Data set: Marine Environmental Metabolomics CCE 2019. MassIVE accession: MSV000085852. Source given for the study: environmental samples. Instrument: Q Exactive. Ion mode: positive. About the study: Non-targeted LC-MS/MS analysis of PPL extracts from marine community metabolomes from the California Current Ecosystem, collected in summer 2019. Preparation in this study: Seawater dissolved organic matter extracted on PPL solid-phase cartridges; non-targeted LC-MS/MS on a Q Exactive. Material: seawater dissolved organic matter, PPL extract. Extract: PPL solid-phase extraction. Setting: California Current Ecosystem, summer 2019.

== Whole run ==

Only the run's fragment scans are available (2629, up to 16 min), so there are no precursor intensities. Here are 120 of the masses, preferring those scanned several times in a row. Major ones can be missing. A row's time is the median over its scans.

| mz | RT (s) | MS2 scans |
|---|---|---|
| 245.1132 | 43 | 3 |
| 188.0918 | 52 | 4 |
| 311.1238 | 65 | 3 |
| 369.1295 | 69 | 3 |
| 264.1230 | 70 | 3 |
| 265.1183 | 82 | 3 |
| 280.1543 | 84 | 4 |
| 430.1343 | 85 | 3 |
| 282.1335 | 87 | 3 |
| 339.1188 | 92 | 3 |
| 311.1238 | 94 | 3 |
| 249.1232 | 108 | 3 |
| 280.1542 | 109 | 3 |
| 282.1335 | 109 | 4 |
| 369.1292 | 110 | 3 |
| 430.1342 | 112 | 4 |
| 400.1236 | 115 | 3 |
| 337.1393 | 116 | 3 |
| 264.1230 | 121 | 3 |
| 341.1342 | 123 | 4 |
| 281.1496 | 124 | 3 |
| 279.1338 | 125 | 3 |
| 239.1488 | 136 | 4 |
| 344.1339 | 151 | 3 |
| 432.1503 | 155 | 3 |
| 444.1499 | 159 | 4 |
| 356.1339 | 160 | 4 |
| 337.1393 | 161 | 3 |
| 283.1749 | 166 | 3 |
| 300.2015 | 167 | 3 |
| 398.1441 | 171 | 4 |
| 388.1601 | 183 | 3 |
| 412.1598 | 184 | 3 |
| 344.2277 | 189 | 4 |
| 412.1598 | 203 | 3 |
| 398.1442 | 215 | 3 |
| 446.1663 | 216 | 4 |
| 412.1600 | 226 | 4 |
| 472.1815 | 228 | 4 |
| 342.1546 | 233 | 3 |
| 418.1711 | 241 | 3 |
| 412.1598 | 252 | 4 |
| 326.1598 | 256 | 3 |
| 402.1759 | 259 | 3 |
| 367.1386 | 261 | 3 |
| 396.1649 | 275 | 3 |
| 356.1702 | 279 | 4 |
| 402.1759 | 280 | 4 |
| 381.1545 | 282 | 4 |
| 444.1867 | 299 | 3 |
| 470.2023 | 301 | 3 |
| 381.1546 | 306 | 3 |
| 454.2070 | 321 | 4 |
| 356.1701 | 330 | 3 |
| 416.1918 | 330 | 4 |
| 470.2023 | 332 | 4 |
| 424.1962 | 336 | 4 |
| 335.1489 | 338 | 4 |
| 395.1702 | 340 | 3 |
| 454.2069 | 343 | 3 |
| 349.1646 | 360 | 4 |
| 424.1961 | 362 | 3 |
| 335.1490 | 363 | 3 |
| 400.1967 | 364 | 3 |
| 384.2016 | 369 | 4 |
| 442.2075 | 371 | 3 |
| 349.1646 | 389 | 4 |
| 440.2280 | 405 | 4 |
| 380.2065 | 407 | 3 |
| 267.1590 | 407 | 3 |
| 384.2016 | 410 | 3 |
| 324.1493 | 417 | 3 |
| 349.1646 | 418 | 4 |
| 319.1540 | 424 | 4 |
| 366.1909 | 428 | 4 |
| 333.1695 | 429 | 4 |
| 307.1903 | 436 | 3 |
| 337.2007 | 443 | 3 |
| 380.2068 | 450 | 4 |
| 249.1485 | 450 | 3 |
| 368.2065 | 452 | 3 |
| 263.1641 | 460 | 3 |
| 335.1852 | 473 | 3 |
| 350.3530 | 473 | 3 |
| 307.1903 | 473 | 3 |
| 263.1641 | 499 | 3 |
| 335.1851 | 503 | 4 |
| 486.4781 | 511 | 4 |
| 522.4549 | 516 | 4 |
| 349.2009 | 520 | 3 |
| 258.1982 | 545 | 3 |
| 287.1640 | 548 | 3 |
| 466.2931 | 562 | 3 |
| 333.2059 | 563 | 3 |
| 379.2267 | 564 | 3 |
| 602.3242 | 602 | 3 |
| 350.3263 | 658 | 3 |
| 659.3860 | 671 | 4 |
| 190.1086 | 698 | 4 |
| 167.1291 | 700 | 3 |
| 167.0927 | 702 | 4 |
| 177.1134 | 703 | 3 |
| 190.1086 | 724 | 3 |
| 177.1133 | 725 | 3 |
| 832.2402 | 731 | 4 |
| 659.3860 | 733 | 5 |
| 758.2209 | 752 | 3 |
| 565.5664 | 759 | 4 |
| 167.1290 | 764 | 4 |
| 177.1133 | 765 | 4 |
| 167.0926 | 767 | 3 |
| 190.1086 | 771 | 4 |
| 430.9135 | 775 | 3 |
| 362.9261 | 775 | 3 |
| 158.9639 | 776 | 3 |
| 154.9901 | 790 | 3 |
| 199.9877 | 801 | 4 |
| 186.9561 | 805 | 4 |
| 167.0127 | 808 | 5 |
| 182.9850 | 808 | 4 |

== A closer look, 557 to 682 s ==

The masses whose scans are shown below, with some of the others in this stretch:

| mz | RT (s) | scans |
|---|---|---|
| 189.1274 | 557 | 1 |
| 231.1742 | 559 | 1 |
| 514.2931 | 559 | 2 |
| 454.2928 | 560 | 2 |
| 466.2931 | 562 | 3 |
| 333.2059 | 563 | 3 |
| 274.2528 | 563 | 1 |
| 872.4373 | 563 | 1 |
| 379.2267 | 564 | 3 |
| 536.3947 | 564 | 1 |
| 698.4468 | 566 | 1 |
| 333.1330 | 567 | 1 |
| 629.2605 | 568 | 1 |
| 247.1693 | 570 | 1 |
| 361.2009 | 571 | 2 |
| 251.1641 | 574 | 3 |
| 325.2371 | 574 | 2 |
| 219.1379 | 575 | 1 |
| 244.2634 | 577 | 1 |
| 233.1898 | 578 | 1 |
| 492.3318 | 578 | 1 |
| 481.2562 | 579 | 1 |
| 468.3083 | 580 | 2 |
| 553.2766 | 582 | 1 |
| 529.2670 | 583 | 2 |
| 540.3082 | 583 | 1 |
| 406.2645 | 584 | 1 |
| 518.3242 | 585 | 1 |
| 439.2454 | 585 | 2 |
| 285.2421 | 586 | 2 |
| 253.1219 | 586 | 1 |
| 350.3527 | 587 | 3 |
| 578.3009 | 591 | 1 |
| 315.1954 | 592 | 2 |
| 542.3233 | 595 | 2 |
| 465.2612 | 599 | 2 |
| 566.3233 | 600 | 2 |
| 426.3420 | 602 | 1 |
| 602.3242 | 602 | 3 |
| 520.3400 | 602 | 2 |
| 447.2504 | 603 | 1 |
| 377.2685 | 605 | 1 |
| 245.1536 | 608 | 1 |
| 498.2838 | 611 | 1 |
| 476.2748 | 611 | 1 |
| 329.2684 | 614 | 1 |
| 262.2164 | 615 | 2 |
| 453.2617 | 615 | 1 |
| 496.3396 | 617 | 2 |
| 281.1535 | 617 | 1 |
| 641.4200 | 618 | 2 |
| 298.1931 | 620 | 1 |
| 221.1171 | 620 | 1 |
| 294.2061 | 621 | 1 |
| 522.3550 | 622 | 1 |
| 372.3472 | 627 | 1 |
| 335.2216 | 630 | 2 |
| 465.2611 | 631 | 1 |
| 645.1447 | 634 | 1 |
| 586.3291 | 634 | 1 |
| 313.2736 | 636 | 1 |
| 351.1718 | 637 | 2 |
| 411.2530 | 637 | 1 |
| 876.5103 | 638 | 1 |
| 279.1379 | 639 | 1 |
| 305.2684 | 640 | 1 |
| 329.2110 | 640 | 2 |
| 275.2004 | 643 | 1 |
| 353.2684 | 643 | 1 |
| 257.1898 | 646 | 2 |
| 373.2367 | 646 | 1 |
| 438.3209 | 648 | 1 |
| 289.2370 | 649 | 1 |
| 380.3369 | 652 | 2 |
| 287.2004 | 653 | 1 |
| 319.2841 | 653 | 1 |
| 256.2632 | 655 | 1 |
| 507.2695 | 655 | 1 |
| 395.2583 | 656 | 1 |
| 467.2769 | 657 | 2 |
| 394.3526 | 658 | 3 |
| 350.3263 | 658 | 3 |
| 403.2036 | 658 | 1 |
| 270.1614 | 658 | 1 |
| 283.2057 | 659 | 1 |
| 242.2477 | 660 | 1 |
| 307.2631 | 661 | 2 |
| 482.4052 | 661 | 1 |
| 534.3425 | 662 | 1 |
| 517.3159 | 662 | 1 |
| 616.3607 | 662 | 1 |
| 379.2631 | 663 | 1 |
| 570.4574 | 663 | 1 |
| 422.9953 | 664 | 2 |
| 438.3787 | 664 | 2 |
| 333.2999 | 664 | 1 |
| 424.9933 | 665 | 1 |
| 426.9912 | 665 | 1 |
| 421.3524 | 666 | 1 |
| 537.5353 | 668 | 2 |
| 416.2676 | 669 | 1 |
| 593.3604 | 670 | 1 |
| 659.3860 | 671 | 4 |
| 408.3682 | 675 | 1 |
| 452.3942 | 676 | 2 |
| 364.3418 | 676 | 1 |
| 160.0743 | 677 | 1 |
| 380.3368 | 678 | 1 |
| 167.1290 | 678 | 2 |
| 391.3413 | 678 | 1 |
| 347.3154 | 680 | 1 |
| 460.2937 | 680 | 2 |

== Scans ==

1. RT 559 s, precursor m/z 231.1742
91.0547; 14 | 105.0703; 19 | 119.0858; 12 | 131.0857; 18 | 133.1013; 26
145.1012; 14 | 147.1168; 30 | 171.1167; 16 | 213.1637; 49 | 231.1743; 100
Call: Composition C16H23O+; not identified further. Estimated probability 1.00.
Fragment ions:
- 231.1743 C16H23O+ precursor
- 213.1637 C16H21+
- 171.1167 C13H15+
- 147.1168 C11H15+
- 131.0857 C10H11+
- 119.0858 C9H11+
- 105.0703 C8H9+
- 91.0547 C7H7+

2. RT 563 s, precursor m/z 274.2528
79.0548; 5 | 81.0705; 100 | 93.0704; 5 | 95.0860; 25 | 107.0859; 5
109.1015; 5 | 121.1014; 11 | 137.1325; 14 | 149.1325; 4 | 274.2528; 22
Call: Composition C19H32N+; not identified further. Estimated probability 1.00.
Fragment ions:
- 274.2528 C19H32N+ precursor
- 149.1325 C11H17+
- 137.1325 C10H17+
- 109.1015 C8H13+
- 107.0859 C8H11+
- 95.0860 C7H11+
- 93.0704 C7H9+
- 81.0705 C6H9+
- 79.0548 C6H7+

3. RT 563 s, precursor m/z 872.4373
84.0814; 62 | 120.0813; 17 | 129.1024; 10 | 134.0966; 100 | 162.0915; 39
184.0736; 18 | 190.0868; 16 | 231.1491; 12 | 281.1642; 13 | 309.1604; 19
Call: Small ions: 162.0915 C10H12NO+, 134.0966 C9H12N+, 129.1024 C6H13N2O+, 120.0813 C8H10N+, 84.0814 C5H10N+. No formula scored well. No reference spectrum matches.

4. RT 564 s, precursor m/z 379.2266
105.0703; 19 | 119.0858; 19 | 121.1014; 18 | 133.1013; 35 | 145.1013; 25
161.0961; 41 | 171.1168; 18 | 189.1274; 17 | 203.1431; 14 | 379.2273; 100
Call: Level 3: related to the [M+H]+ ion of 4-Androsten-11beta-ol-3,17-dione, CC12CC(O)C3C(CCC4=CC(=O)CCC43C)C1CCC2=O, with +C6H4 (+76.0313 Da). Likely C25H30O3, observed as [M+H]+. The formula is firmer than the structure.
Fragment ions:
- 379.2273 C25H31O3+ precursor
- 189.1274 C13H17O+
- 171.1168 C13H15+
- 161.0961 C11H13O+
- 119.0858 C9H11+
- 105.0703 C8H9+

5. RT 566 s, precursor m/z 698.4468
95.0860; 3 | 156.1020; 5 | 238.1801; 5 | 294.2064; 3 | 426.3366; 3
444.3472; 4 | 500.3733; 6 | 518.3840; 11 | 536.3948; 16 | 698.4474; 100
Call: Best ion formula, uncertain: C37H64NO11+. Estimated probability 0.88.
Fragment ions:
- 698.4474 C37H64NO11+ precursor
- 536.3948 C31H54NO6+
- 518.3840 C31H52NO5+
- 500.3733 C31H50NO4+
- 444.3472 C28H46NO3+
- 426.3366 C28H44NO2+
- 294.2064 C17H28NO3+
- 238.1801 C14H24NO2+
- 156.1020 C8H14NO2+
- 95.0860 C7H11+

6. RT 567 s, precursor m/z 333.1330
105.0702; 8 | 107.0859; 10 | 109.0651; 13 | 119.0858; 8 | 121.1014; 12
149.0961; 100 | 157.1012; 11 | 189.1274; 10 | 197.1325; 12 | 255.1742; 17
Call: Ion C18H21O6+, likely [M+H]+ of C18H20O6; structure open. Estimated probability 0.83.
Fragment ions:
- 197.1325 C15H17+
- 189.1274 C13H17O+
- 157.1012 C12H13+
- 149.0961 C10H13O+
- 119.0858 C9H11+
- 109.0651 C7H9O+
- 107.0859 C8H11+
- 105.0702 C8H9+

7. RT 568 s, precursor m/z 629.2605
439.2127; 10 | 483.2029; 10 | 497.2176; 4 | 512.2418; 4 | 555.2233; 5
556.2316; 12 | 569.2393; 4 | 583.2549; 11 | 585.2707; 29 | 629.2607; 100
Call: Ion C34H37N4O8+, likely [M+H]+ of C34H36N4O8; structure open. Estimated probability 0.97. Likely class: Tetrapyrroles and derivatives.
Fragment ions:
- 629.2607 C34H37N4O8+ precursor
- 585.2707 C33H37N4O6+
- 583.2549 C33H35N4O6+
- 569.2393 C32H33N4O6+
- 556.2316 C31H32N4O6+•
- 497.2176 C28H33O8+

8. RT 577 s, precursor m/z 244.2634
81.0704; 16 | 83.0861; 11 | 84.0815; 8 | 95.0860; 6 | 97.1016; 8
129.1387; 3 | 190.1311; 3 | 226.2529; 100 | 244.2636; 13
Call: Composition C15H34NO+; not identified further. Estimated probability 1.00.
Fragment ions:
- 244.2636 C15H34NO+ precursor
- 226.2529 C15H32N+
- 97.1016 C7H13+
- 95.0860 C7H11+
- 84.0815 C5H10N+
- 83.0861 C6H11+
- 81.0704 C6H9+

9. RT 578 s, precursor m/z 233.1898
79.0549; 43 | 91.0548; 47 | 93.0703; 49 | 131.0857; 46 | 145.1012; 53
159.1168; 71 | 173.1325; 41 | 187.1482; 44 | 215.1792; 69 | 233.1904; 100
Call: Composition C16H25O+; not identified further. Estimated probability 1.00.
Fragment ions:
- 233.1904 C16H25O+ precursor
- 215.1792 C16H23+
- 187.1482 C14H19+
- 173.1325 C13H17+
- 159.1168 C12H15+
- 131.0857 C10H11+
- 93.0703 C7H9+
- 91.0548 C7H7+
- 79.0549 C6H7+

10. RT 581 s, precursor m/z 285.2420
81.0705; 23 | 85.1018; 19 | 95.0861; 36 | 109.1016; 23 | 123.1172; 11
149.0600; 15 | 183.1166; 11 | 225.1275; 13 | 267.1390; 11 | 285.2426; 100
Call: Composition C17H33O3+; not identified further. Estimated probability 1.00.
Fragment ions:
- 285.2426 C17H33O3+ precursor
- 123.1172 C9H15+
- 109.1016 C8H13+
- 95.0861 C7H11+
- 85.1018 C6H13+
- 81.0705 C6H9+

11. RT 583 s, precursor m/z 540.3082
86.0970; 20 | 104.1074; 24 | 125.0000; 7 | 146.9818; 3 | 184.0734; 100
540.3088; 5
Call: Best ion formula, uncertain: C26H48NNaO7P+. Estimated probability 0.63.
Fragment ions:
- 540.3088 C26H48NNaO7P+ precursor
- 104.1074 C5H14NO+
- 86.0970 C5H12N+

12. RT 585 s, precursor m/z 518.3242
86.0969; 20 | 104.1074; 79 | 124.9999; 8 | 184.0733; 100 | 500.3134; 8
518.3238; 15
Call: lysophosphatidylcholine; LPC 18:3; C26H48NO7P; [M+H]+.
Fragment ions:
- 518.3238 C26H49NO7P+ precursor
- 500.3134 C26H47NO6P+
- 184.0733 C5H15NO4P+
- 124.9999 C2H6O4P+
- 104.1074 C5H14NO+
- 86.0969 C5H12N+

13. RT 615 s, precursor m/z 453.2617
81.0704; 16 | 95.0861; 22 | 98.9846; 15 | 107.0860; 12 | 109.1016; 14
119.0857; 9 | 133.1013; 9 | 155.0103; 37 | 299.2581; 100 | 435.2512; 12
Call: Formula candidates: C21H42O8P+ 0.67; C26H38NaO5+ 0.10. The first would be C21H41O8P as [M+H]+. Under C21H42O8P+: fragments: 435.2512 C21H40O7P+, 299.2581 C18H35O3+, 155.0103 C3H8O5P+, 119.0857 C9H11+, 109.1016 C8H13+, 107.0860 C8H11+, 98.9846 H4O4P+, 95.0861 C7H11+, 81.0704 C6H9+. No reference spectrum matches.

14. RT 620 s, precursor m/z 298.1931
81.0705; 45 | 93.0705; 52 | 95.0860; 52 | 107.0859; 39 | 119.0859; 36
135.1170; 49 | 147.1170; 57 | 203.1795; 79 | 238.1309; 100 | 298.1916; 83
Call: Small ions: 147.1170 C11H15+, 135.1170 C10H15+, 119.0859 C9H11+, 107.0859 C8H11+, 95.0860 C7H11+, 93.0705 C7H9+, 81.0705 C6H9+. No formula scored well. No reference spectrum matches.

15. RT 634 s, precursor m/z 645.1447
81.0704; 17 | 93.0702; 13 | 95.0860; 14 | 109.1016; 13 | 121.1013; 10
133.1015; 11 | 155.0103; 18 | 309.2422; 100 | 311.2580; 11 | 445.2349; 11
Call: Small ions: 109.1016 C8H13+, 95.0860 C7H11+, 93.0702 C7H9+, 81.0704 C6H9+. No formula scored well. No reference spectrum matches.

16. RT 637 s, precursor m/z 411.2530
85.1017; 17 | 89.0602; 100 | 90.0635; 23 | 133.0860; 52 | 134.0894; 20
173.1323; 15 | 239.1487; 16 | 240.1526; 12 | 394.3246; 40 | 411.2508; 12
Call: Composition C26H35O4+; not identified further. A better scan would help confirm this. Estimated probability 0.92.
Fragment ions:
- 411.2508 C26H35O4+ precursor
- 173.1323 C13H17+
- 85.1017 C6H13+

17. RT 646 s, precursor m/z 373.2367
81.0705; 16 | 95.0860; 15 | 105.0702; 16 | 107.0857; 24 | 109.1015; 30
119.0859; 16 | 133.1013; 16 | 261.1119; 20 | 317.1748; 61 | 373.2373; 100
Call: Best ion formula, uncertain: C23H33O4+. Estimated probability 0.69.
Fragment ions:
- 373.2373 C23H33O4+ precursor
- 317.1748 C19H25O4+
- 261.1119 C15H17O4+
- 119.0859 C9H11+
- 109.1015 C8H13+
- 107.0857 C8H11+
- 105.0702 C8H9+
- 95.0860 C7H11+
- 81.0705 C6H9+

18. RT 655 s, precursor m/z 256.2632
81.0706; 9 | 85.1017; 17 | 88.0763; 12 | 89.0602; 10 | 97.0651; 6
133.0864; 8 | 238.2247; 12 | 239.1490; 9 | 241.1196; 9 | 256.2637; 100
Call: Ion C16H34NO+, likely [M+H]+ of C16H33NO; structure open.

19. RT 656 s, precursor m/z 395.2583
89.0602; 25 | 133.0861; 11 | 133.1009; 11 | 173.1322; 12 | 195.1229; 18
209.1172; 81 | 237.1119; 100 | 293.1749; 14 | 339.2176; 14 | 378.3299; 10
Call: Best ion formula, uncertain: C26H35O3+. A better scan would help confirm this.

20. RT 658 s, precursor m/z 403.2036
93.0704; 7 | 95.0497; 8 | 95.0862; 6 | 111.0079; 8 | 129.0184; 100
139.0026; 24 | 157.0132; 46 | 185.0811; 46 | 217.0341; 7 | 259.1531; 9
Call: Small ions: 157.0132 C6H5O5+, 129.0184 C5H5O4+, 111.0079 C5H3O3+, 95.0862 C7H11+, 95.0497 C6H7O+, 93.0704 C7H9+. No formula scored well. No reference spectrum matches.

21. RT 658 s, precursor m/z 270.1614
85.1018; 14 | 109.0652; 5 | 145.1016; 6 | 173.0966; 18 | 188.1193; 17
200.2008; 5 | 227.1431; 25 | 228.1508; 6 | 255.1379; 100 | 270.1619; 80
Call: Small ions: 85.1018 C6H13+. No formula scored well. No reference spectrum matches.

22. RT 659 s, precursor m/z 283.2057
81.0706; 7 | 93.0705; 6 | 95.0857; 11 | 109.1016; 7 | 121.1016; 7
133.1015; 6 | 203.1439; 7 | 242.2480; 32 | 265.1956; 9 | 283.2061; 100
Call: Composition C20H27O+; not identified further. Estimated probability 1.00.
Fragment ions:
- 283.2061 C20H27O+ precursor
- 265.1956 C20H25+
- 203.1439 C14H19O+
- 109.1016 C8H13+
- 95.0857 C7H11+
- 93.0705 C7H9+
- 81.0706 C6H9+

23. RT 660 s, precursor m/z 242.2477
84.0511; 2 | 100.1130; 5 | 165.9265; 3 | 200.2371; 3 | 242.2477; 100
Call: Ion C15H32NO+, likely [M+H]+ of C15H31NO; structure open. Estimated probability 0.80.
Fragment ions:
- 242.2477 C15H32NO+ precursor
- 200.2371 C13H30N+
- 100.1130 C6H14N+

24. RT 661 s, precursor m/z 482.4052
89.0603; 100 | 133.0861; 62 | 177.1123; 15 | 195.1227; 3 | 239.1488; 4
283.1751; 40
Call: Ion C25H56NO7+, likely [M+NH4]+ of C25H52O7; structure open. Estimated probability 0.89. Likely class: Organooxygen compounds.
Fragment ions:
- 283.1751 C12H27O7+
- 239.1488 C10H23O6+
Possible structures for C25H52O7 [M+NH4]+ (probability):
- CCCCCCCCCCCCCOCCOCCOCCOCCOCCOCCO (0.27)
- CCCCCCCCCCCC(C)OCCOCCOCCOCCOCCOCCO (in silico) (0.08)
- none of these (0.65)

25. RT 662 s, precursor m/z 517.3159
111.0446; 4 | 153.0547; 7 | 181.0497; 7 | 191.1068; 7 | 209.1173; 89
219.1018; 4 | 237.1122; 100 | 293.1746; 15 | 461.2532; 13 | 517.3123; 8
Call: Ion C30H45O7+, likely [M+H]+ of C30H44O7; structure open. Estimated probability 0.70.
Fragment ions:
- 517.3123 C30H45O7+ precursor
- 461.2532 C26H37O7+
- 293.1746 C17H25O4+
- 237.1122 C13H17O4+
- 219.1018 C13H15O3+
- 209.1173 C12H17O3+
- 191.1068 C12H15O2+
- 181.0497 C9H9O4+
- 153.0547 C8H9O3+

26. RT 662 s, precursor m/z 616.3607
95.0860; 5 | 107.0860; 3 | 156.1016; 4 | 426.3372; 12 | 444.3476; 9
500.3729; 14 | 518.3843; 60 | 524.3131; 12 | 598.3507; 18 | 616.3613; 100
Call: Precursor loses H2O to 598.3507, H3PO4 to 518.3843. Formula candidates: C31H55NO9P+ 0.86. The first would be C31H54NO9P as [M+H]+. Under C31H55NO9P+: assigned ions: 598.3507 C31H53NO8P+, 518.3843 C31H52NO5+, 444.3476 C28H46NO3+, 426.3372 C28H44NO2+, 156.1016 C8H14NO2+, 107.0860 C8H11+, 95.0860 C7H11+. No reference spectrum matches. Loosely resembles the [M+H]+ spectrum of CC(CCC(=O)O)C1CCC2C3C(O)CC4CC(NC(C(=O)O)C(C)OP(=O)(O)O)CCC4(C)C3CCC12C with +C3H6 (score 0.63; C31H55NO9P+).

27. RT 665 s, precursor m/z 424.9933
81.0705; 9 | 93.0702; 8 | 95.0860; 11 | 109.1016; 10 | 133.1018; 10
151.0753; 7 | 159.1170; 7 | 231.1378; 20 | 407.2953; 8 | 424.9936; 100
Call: Small ions: 159.1170 C12H15+, 109.1016 C8H13+, 95.0860 C7H11+, 93.0702 C7H9+, 81.0705 C6H9+. No formula scored well. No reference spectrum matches.

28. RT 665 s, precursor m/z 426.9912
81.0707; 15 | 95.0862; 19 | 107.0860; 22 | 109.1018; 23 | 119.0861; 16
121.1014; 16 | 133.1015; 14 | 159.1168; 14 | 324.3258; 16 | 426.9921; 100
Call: Small ions: 159.1168 C12H15+, 119.0861 C9H11+, 109.1018 C8H13+, 107.0860 C8H11+, 95.0862 C7H11+. No formula scored well. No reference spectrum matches.

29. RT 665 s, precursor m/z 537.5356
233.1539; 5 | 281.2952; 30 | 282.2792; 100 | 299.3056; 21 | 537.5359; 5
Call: Likely N-[2-(hexadecanoylamino)ethyl]hexadecanamide, CCCCCCCCCCCCCCCC(=O)NCCNC(=O)CCCCCCCCCCCCCCC or a close isomer (C34H68N2O2, [M+H]+). Estimated probability 0.73. Likely class: Fatty Acyls.
Fragment ions:
- 537.5359 C34H69N2O2+ precursor
- 299.3056 C18H39N2O+
- 282.2792 C18H36NO+
- 281.2952 C18H37N2+

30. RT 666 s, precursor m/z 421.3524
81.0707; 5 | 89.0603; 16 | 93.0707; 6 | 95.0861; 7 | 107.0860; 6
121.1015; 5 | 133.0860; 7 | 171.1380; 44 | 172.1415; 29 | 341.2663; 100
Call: Best ion formula, uncertain: C23H49O6+.

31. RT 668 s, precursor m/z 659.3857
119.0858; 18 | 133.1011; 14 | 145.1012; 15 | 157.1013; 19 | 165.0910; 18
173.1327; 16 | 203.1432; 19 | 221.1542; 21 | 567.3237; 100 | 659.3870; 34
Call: Small ions: 173.1327 C13H17+, 157.1013 C12H13+, 119.0858 C9H11+. Formula candidates: C41H56O5P+ 0.31; C31H55N4O11+ 0.12. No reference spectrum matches.

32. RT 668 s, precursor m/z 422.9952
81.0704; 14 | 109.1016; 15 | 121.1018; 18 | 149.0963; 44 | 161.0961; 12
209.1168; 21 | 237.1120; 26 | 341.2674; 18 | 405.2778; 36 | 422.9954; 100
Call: Small ions: 161.0961 C11H13O+, 149.0963 C10H13O+, 109.1016 C8H13+, 81.0704 C6H9+. No formula scored well. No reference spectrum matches.

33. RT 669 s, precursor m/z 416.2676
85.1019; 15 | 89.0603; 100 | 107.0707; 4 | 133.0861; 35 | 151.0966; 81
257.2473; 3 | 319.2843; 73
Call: Likely 2-[2-(2-dodecoxyethoxy)ethoxy]ethyl hydrogen sulfate, CCCCCCCCCCCCOCCOCCOCCOS(=O)(=O)O or a close isomer (C18H38O7S, [M+NH4]+). Estimated probability 0.70. Likely class: Organic sulfuric acids and derivatives.
Fragment ions:
- 319.2843 C18H39O4+
- 151.0966 C6H15O4+
- 107.0707 C4H11O3+
- 89.0603 C4H9O2+
- 85.1019 C6H13+

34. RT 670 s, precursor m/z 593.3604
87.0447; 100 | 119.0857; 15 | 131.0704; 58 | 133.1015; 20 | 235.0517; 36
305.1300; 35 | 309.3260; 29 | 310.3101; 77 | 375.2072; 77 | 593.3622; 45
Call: Small ions: 131.0704 C6H11O3+, 119.0857 C9H11+, 87.0447 C4H7O2+. No formula scored well. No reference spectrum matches.

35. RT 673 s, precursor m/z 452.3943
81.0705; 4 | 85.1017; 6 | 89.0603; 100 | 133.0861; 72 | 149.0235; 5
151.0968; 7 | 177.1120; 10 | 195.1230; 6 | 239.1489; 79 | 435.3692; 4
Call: Likely CCCCCCCCCCCCCCOCCOCCOCCOCCOCCO or a close isomer (C24H50O6, [M+NH4]+). Estimated probability 0.74. Likely class: Organooxygen compounds.
Fragment ions:
- 239.1489 C10H23O6+
- 195.1230 C8H19O5+
- 151.0968 C6H15O4+
- 85.1017 C6H13+

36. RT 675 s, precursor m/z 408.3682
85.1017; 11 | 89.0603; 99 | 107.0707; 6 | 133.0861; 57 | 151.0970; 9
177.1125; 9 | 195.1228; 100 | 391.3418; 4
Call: Tentatively 2-[2-[2-(2-tetradecoxyethoxy)ethoxy]ethoxy]ethanol, CCCCCCCCCCCCCCOCCOCCOCCOCCO or a related isomer (C22H46O5, [M+NH4]+). Estimated probability 0.64.
Fragment ions:
- 391.3418 C22H47O5+
- 195.1228 C8H19O5+
- 151.0970 C6H15O4+
- 107.0707 C4H11O3+
- 85.1017 C6H13+

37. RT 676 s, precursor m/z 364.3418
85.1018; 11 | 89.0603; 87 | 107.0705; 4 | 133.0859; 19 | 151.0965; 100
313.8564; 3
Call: Tentatively 2-[2-(2-tetradecoxyethoxy)ethoxy]ethanol, CCCCCCCCCCCCCCOCCOCCOCCO or a related isomer (C20H42O4, [M+NH4]+). Estimated probability 0.60. Likely class: Organooxygen compounds.
Fragment ions:
- 151.0965 C6H15O4+
- 85.1018 C6H13+

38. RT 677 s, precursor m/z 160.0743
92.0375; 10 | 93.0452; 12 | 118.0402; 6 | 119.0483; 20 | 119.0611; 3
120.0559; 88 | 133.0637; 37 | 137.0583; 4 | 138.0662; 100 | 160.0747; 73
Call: Precursor loses HCN to 133.0637. Small ions: 120.0559 C6H6N3+, 118.0402 C6H4N3+, 93.0452 C5H5N2+. No formula scored well. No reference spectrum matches.

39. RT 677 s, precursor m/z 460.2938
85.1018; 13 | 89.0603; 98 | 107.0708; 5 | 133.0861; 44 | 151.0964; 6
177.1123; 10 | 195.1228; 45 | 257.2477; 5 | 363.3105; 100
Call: Likely CCCCCCCCCCCCOCCOCCOCCOCCOS(=O)(=O)O or a close isomer (C20H42O8S, [M+NH4]+). Estimated probability 0.75. Likely class: Organic sulfuric acids and derivatives.
Fragment ions:
- 363.3105 C20H43O5+
- 257.2477 C16H33O2+
- 195.1228 C8H19O5+
- 177.1123 C8H17O4+
- 151.0964 C6H15O4+
- 107.0708 C4H11O3+
- 89.0603 C4H9O2+
- 85.1018 C6H13+

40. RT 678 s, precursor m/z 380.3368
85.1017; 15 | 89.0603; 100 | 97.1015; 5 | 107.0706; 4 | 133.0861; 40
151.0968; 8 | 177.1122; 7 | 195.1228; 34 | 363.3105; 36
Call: Likely 3,6,9,12-Tetraoxatetracosan-1-ol, CCCCCCCCCCCCOCCOCCOCCOCCO or a close isomer (C20H42O5, [M+NH4]+). Estimated probability 0.83. Likely class: Organooxygen compounds.
Fragment ions:
- 363.3105 C20H43O5+
- 195.1228 C8H19O5+
- 151.0968 C6H15O4+
- 97.1015 C7H13+
- 85.1017 C6H13+

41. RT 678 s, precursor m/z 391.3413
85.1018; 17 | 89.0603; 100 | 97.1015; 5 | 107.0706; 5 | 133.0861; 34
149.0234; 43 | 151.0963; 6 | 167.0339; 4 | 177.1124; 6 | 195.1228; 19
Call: Elutes with scan 36, and together they fit one molecule, C22H46O5, as [M+NH4]+ there and [M+H]+ here. Tentatively 2-[2-[2-(2-tetradecoxyethoxy)ethoxy]ethoxy]ethanol, CCCCCCCCCCCCCCOCCOCCOCCOCCO or a related isomer (C22H46O5, [M+H]+). Estimated probability 0.70. Likely class: Organooxygen compounds.
Fragment ions:
- 195.1228 C8H19O5+
- 151.0963 C6H15O4+
- 107.0706 C4H11O3+
- 97.1015 C7H13+
- 85.1018 C6H13+

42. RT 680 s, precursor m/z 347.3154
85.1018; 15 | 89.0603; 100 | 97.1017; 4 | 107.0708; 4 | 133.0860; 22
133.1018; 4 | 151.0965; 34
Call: Appears at about the same time as scan 37, and together they fit one molecule, C20H42O4, as [M+NH4]+ there and [M+H]+ here. Likely 2-[2-(2-tetradecoxyethoxy)ethoxy]ethanol, CCCCCCCCCCCCCCOCCOCCOCCO or a close isomer (C20H42O4, [M+H]+). Estimated probability 0.72. Likely class: Organooxygen compounds.
Fragment ions:
- 151.0965 C6H15O4+
- 107.0708 C4H11O3+
- 85.1018 C6H13+

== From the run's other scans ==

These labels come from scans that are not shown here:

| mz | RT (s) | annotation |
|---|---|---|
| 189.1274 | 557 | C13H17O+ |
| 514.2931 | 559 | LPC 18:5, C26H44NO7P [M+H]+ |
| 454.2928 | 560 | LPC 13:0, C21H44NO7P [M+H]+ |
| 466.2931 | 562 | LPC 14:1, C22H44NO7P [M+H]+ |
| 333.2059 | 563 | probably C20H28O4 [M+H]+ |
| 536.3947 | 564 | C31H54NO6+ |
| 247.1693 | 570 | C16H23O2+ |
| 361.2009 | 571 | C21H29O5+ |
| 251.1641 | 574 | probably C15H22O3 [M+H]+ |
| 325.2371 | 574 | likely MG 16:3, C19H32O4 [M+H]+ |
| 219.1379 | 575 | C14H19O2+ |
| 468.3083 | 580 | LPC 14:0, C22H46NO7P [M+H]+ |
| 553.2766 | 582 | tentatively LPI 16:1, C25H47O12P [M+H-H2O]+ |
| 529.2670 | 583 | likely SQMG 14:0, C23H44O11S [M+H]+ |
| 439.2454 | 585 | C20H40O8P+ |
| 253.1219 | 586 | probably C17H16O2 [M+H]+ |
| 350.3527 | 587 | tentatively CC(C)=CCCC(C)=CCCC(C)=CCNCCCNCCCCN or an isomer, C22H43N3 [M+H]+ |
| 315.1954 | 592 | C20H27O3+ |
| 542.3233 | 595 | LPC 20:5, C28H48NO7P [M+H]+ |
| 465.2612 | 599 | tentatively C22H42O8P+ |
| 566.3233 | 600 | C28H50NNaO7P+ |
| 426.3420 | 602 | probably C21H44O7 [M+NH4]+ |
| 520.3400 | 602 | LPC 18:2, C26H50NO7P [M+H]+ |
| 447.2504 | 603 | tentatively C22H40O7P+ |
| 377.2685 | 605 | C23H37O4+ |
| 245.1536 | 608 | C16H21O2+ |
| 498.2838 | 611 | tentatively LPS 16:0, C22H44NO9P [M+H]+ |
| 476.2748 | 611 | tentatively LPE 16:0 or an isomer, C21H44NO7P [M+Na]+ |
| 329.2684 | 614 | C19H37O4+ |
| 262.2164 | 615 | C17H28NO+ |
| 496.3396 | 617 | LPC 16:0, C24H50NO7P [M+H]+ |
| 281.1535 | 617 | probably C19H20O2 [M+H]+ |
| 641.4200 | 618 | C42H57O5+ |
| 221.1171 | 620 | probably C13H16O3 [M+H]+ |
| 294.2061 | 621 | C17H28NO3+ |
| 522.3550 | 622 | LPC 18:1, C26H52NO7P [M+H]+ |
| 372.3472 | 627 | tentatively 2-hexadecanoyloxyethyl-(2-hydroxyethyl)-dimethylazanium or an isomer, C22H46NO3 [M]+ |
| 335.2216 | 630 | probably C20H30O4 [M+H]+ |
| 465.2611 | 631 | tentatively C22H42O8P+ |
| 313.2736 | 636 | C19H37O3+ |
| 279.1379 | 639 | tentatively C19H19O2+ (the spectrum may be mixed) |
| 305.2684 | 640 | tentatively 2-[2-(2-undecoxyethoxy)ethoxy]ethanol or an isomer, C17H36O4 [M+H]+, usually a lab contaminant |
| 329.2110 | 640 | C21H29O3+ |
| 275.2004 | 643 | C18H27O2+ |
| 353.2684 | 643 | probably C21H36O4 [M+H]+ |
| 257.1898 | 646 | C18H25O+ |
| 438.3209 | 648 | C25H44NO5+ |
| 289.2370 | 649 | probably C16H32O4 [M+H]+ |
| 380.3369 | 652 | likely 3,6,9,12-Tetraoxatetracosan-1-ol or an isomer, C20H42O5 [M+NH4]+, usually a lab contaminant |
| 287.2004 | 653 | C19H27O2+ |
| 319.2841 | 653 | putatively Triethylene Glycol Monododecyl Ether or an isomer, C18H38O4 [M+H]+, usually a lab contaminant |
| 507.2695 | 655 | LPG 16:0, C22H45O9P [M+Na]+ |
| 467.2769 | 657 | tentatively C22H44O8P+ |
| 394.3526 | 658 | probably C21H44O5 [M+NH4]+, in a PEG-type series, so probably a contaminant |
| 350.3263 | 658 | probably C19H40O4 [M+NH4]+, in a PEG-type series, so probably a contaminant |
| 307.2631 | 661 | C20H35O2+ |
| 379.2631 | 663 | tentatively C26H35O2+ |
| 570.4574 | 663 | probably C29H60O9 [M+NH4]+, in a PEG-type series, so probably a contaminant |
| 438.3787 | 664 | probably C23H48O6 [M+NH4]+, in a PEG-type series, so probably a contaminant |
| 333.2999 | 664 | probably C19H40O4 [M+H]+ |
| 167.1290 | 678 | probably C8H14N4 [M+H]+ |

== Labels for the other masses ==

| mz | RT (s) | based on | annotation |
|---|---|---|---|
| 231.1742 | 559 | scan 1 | C16H23O+ |
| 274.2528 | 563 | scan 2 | C19H32N+ |
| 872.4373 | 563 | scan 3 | unassigned |
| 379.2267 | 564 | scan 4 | probably C25H30O3 [M+H]+ |
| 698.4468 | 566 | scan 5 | tentatively C37H64NO11+ |
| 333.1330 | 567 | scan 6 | probably C18H20O6 [M+H]+ |
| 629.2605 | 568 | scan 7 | probably C34H36N4O8 [M+H]+ |
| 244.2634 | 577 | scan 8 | C15H34NO+ |
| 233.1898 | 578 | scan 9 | C16H25O+ |
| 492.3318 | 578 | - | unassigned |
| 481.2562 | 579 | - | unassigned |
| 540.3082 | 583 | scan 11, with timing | probably [M+Na]+ of the molecule that gives 518.3242 (LPC 18:3) |
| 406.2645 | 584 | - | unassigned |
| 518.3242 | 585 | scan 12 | LPC 18:3, C26H48NO7P [M+H]+ |
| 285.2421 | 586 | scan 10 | C17H33O3+ |
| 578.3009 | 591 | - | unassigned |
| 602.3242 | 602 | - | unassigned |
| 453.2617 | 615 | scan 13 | unassigned |
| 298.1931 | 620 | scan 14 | unassigned |
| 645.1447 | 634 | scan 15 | unassigned |
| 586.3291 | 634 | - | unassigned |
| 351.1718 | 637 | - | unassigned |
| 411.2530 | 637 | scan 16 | probably C26H35O4+ |
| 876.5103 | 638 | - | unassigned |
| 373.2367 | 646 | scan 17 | tentatively C23H33O4+ |
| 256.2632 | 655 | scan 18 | probably C16H33NO [M+H]+ |
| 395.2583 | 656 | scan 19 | tentatively C26H35O3+ |
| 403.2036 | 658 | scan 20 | unassigned |
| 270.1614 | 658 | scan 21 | unassigned |
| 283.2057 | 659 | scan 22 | C20H27O+ |
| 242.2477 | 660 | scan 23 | probably C15H31NO [M+H]+ |
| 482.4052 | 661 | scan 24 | probably C25H52O7 [M+NH4]+, in a PEG-type series, so probably a contaminant |
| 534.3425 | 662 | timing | probably [M+NH4]+ of the molecule that gives 517.3159 (C30H44O7) |
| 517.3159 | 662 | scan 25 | probably C30H44O7 [M+H]+ |
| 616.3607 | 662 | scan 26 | unassigned |
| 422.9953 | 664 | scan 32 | unassigned |
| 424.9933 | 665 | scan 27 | unassigned |
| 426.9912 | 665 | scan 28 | unassigned |
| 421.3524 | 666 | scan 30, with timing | probably [M+H]+ of the molecule that gives 438.3787 (C23H48O6), in a PEG-type series, so probably a contaminant |
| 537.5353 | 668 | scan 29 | likely N-[2-(hexadecanoylamino)ethyl]hexadecanamide or an isomer, C34H68N2O2 [M+H]+, usually a lab contaminant |
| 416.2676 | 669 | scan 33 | likely 2-[2-(2-dodecoxyethoxy)ethoxy]ethyl hydrogen sulfate or an isomer, C18H38O7S [M+NH4]+, usually a lab contaminant |
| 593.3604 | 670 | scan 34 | unassigned |
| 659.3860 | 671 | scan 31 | unassigned |
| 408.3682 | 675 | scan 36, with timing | probably [M+NH4]+ of the molecule that gives 391.3413 (C22H46O5), usually a lab contaminant |
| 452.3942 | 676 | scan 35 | likely CCCCCCCCCCCCCCOCCOCCOCCOCCOCCO or an isomer, C24H50O6 [M+NH4]+, usually a lab contaminant |
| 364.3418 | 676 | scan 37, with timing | probably [M+NH4]+ of the molecule that gives 347.3154 (likely 2-[2-(2-tetradecoxyethoxy)ethoxy]ethanol or an isomer), usually a lab contaminant |
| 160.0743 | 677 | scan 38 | unassigned |
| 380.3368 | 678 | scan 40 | likely 3,6,9,12-Tetraoxatetracosan-1-ol or an isomer, C20H42O5 [M+NH4]+, usually a lab contaminant |
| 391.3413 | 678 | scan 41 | tentatively 2-[2-[2-(2-tetradecoxyethoxy)ethoxy]ethoxy]ethanol or an isomer, C22H46O5 [M+H]+, usually a lab contaminant |
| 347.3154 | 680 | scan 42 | likely 2-[2-(2-tetradecoxyethoxy)ethoxy]ethanol or an isomer, C20H42O4 [M+H]+, usually a lab contaminant |
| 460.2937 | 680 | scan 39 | likely CCCCCCCCCCCCOCCOCCOCCOCCOS(=O)(=O)O or an isomer, C20H42O8S [M+NH4]+, usually a lab contaminant |

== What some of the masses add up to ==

- At 585 s, 2 masses probably come from one molecule, LPC 18:3 (C26H48NO7P): 518.3242 [M+H]+ and 540.3082 [M+Na]+.
- At 662 s, 2 masses probably come from one molecule, C30H44O7: 517.3159 [M+H]+ and 534.3425 [M+NH4]+.
- At 664 s, 2 masses probably come from one molecule, C23H48O6, in a PEG-type series, so probably a contaminant: 438.3787 [M+NH4]+ and 421.3524 [M+H]+.
- At 678 s, 2 masses probably come from one molecule, tentatively 2-[2-[2-(2-tetradecoxyethoxy)ethoxy]ethoxy]ethanol or an isomer (C22H46O5), usually a lab contaminant: 391.3413 [M+H]+ and 408.3682 [M+NH4]+.
- At 680 s, 2 masses probably come from one molecule, likely 2-[2-(2-tetradecoxyethoxy)ethoxy]ethanol or an isomer (C20H42O4), usually a lab contaminant: 347.3154 [M+H]+ and 364.3418 [M+NH4]+.